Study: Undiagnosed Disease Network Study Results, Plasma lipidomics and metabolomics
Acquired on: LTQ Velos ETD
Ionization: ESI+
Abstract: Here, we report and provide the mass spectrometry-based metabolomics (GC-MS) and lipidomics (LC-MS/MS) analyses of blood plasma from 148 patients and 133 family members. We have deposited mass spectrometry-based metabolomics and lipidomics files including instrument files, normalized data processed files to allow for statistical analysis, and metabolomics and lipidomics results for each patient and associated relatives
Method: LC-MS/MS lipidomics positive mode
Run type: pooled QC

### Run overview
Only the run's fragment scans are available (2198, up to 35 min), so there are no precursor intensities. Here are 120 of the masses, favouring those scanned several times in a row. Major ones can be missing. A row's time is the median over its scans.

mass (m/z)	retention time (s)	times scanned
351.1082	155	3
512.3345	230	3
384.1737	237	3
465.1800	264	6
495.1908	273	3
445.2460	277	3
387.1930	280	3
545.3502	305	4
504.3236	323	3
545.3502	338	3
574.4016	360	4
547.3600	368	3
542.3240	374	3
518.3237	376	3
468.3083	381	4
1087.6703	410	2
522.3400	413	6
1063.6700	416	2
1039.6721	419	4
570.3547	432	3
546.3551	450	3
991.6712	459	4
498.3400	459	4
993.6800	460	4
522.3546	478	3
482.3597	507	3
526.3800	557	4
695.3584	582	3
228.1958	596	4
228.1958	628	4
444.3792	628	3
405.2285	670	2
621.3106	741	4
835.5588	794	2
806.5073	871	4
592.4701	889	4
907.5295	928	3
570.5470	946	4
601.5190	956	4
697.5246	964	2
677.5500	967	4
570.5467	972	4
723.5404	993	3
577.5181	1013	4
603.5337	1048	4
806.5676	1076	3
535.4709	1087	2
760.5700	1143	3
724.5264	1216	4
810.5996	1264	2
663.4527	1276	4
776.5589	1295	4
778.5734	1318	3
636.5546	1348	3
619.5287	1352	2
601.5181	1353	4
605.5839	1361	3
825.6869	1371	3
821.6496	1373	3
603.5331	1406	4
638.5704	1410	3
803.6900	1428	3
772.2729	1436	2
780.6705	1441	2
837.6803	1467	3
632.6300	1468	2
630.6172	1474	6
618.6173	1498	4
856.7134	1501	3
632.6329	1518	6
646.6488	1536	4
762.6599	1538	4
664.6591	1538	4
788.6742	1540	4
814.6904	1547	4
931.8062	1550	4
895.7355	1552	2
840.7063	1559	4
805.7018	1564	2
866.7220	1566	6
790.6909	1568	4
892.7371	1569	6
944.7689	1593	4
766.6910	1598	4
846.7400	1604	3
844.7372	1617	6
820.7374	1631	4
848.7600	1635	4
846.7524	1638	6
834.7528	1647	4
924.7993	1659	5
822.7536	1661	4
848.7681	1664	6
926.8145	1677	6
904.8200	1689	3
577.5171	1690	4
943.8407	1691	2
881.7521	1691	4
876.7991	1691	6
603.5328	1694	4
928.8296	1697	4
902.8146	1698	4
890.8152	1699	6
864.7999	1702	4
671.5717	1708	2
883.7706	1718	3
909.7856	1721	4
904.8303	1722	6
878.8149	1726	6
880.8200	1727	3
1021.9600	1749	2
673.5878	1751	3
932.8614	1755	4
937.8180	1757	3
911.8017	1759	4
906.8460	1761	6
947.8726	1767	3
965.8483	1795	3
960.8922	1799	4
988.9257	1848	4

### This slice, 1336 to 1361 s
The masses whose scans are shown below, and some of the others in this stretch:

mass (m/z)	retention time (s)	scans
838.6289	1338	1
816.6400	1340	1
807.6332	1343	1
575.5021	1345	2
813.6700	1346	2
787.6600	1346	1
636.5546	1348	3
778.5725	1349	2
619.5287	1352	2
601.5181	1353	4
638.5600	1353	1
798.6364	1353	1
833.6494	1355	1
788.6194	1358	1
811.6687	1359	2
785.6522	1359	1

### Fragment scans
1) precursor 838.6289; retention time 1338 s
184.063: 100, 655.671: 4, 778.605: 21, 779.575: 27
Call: Ion formula probably C48H89NO8P+. This scan alone may not settle the call. Some main peaks are unassigned, so the spectrum may be mixed.

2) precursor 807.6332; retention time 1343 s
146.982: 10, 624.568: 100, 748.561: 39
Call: A weak lead: SM 40:2;O2, C45H89N2O6P, [M+Na]+. (p = 0.51).
Assigned peaks:
- 146.982 C2H5NaO4P+
- 748.561 C42H80NNaO6P+ (C3H9N lost)

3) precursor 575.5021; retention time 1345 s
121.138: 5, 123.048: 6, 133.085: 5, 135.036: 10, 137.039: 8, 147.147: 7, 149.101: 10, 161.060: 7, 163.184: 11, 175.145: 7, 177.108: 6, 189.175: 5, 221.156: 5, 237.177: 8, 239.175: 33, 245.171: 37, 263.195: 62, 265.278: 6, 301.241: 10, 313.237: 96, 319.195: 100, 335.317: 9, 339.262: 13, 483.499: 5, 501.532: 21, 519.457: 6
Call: Ion formula probably C37H67O4+. This scan alone may not settle the call. Some main peaks are unassigned, so the spectrum may be mixed.

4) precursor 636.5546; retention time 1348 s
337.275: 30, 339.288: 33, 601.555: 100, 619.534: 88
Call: Ion formula probably C39H74NO5+.

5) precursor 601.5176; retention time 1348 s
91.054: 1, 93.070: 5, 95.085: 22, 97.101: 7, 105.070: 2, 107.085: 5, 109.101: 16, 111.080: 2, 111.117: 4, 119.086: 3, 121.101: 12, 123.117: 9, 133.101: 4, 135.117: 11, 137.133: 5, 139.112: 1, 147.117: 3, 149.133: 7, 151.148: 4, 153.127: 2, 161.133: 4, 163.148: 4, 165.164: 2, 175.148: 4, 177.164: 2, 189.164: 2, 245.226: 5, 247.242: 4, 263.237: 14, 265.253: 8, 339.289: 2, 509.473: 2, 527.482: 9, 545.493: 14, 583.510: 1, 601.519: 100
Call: Ion formula probably C39H69O4+. (p = 0.85).
Assigned peaks:
- 91.054 C7H7+
- 93.070 C7H9+
- 95.085 C7H11+
- 97.101 C7H13+
- 105.070 C8H9+
- 107.085 C8H11+
- 109.101 C8H13+
- 111.080 C7H11O+
- 111.117 C8H15+
- 119.086 C9H11+
- 121.101 C9H13+
- 123.117 C9H15+
- 133.101 C10H13+
- 135.117 C10H15+
- 137.133 C10H17+
- 139.112 C9H15O+
- 147.117 C11H15+
- 149.133 C11H17+
- 151.148 C11H19+
- 153.127 C10H17O+
- 161.133 C12H17+
- 163.148 C12H19+
- 165.164 C12H21+
- 175.148 C13H19+
- 177.164 C13H21+
- 189.164 C14H21+
- 245.226 C18H29+
- 247.242 C18H31+
- 263.237 C18H31O+
- 265.253 C18H33O+
- 339.289 C21H39O3+
- 509.473 C36H61O+ (C3H8O3 lost)
- 527.482 C36H63O2+ (C3H6O2 lost)
- 545.493 C36H65O3+ (C3H4O lost)
- 583.510 C39H67O3+ (H2O lost)
- 601.519 C39H69O4+ (precursor)

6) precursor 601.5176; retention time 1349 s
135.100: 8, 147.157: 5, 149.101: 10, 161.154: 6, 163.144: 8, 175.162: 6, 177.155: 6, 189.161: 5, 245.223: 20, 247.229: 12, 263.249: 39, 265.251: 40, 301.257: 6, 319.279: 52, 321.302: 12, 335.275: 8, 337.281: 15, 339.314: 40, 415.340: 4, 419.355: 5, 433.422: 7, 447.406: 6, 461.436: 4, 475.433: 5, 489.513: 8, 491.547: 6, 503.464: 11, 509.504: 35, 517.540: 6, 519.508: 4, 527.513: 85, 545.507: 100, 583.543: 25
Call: Ion formula probably C39H69O4+. This scan alone may not settle the call. Some main peaks are unassigned, so the spectrum may be mixed.

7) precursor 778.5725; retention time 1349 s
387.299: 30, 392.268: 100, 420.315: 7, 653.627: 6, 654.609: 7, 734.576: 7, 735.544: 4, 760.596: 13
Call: Composition C45H81NO7P+; not identified further. This scan alone may not settle the call. (p = 0.96)

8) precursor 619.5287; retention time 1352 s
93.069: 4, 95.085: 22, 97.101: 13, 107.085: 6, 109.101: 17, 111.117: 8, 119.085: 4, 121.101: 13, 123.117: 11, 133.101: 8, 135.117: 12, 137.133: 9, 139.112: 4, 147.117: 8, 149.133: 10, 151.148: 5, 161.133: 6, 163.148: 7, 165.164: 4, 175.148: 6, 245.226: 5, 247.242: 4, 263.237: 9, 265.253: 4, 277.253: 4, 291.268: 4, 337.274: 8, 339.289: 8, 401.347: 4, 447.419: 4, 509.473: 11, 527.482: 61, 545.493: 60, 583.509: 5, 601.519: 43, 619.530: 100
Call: Composition C39H71O5+; not identified further. (p = 0.96).
Assigned peaks:
- 93.069 C7H9+
- 95.085 C7H11+
- 97.101 C7H13+
- 107.085 C8H11+
- 109.101 C8H13+
- 111.117 C8H15+
- 119.085 C9H11+
- 121.101 C9H13+
- 123.117 C9H15+
- 133.101 C10H13+
- 135.117 C10H15+
- 137.133 C10H17+
- 139.112 C9H15O+
- 147.117 C11H15+
- 149.133 C11H17+
- 151.148 C11H19+
- 161.133 C12H17+
- 163.148 C12H19+
- 165.164 C12H21+
- 175.148 C13H19+
- 245.226 C18H29+
- 247.242 C18H31+
- 263.237 C18H31O+
- 265.253 C18H33O+
- 277.253 C19H33O+
- 291.268 C20H35O+
- 337.274 C21H37O3+
- 339.289 C21H39O3+
- 447.419 C30H55O2+
- 509.473 C36H61O+
- 527.482 C36H63O2+ (C3H8O3 lost)
- 545.493 C36H65O3+ (C3H6O2 lost)
- 583.509 C39H67O3+ (2 H2O lost)
- 601.519 C39H69O4+ (H2O lost)
- 619.530 C39H71O5+ (precursor)

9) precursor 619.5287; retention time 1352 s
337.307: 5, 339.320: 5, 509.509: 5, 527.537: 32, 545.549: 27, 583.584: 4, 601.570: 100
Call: Ion formula probably C39H71O5+. This scan alone may not settle the call. Some main peaks are unassigned, so the spectrum may be mixed.

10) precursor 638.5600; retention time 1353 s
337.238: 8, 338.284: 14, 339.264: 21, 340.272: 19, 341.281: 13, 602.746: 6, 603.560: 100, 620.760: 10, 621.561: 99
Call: Ion formula probably C39H74NO5+. The selected precursor is its M+2 isotope peak.

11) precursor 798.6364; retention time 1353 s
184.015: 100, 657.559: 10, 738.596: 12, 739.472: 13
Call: Ion formula probably C46H89NO7P+. (p = 0.59).
Assigned peaks:
- 184.015 C7H7NO3P+
- 657.559 C39H78O5P+

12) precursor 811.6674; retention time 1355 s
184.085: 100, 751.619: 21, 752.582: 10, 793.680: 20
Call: Probably SM 42:3;O2, C47H91N2O6P, as [M+H]+. This scan alone may not settle the call. (p = 0.74).
Assigned peaks:
- 184.085 C8H12N2O3+•

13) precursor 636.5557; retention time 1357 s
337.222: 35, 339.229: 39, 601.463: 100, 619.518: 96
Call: Ion formula probably C39H74NO5+. This scan alone may not settle the call.

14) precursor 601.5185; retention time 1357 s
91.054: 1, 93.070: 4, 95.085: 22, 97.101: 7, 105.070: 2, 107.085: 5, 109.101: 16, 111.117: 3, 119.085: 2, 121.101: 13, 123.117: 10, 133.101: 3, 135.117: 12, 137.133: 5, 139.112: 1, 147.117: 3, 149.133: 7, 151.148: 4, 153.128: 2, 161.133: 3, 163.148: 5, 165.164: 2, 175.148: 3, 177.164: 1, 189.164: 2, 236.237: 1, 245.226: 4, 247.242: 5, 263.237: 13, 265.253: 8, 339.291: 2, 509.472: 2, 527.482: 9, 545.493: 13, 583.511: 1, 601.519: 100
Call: Likely formula C39H70O5 ([M+H-H2O]+, ion C39H69O4+). (p = 0.85).
Assigned peaks:
- 91.054 C7H7+
- 93.070 C7H9+
- 95.085 C7H11+
- 97.101 C7H13+
- 105.070 C8H9+
- 107.085 C8H11+
- 109.101 C8H13+
- 111.117 C8H15+
- 119.085 C9H11+
- 121.101 C9H13+
- 123.117 C9H15+
- 133.101 C10H13+
- 135.117 C10H15+
- 137.133 C10H17+
- 139.112 C9H15O+
- 147.117 C11H15+
- 149.133 C11H17+
- 151.148 C11H19+
- 153.128 C10H17O+
- 161.133 C12H17+
- 163.148 C12H19+
- 165.164 C12H21+
- 175.148 C13H19+
- 177.164 C13H21+
- 189.164 C14H21+
- 245.226 C18H29+
- 247.242 C18H31+
- 263.237 C18H31O+
- 265.253 C18H33O+
- 339.291 C21H39O3+
- 509.472 C36H61O+ (C3H8O3 lost)
- 527.482 C36H63O2+ (C3H6O2 lost)
- 545.493 C36H65O3+ (C3H4O lost)
- 601.519 C39H69O4+ (precursor)

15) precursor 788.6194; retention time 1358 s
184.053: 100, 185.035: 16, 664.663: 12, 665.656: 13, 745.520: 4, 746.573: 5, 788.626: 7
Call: Ion formula probably C44H87NO8P+. This scan alone may not settle the call. (p = 0.62).
Assigned peaks:
- 664.663 C43H86NO3+

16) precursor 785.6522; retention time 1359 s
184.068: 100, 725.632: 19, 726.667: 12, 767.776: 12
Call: Composition C45H90N2O6P+; not identified further. This scan alone may not settle the call.

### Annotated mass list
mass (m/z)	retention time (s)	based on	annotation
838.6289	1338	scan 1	tentatively C48H89NO8P+ (the spectrum may be mixed)
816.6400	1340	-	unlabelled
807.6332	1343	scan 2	tentatively SM 40:2;O2, C45H89N2O6P [M+Na]+
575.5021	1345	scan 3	tentatively C37H67O4+ (the spectrum may be mixed)
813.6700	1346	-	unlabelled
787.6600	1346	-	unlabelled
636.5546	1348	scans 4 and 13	tentatively C39H74NO5+
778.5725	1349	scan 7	probably C45H81NO7P+
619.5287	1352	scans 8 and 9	C39H71O5+
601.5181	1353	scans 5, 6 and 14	probably C39H70O5 [M+H-H2O]+
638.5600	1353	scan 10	perhaps an isotope peak of C39H74NO5+
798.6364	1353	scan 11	tentatively C46H89NO7P+
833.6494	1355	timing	probably [M+Na]+ of the molecule that gives 811.6687 (likely SM 42:3;O2)
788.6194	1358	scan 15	tentatively C44H87NO8P+
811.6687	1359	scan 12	likely SM 42:3;O2, C47H91N2O6P [M+H]+
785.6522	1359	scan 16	probably C45H90N2O6P+

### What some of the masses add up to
- At 1359 s, 2 masses probably come from one molecule, likely SM 42:3;O2 (C47H91N2O6P): 811.6687 [M+H]+ and 833.6494 [M+Na]+.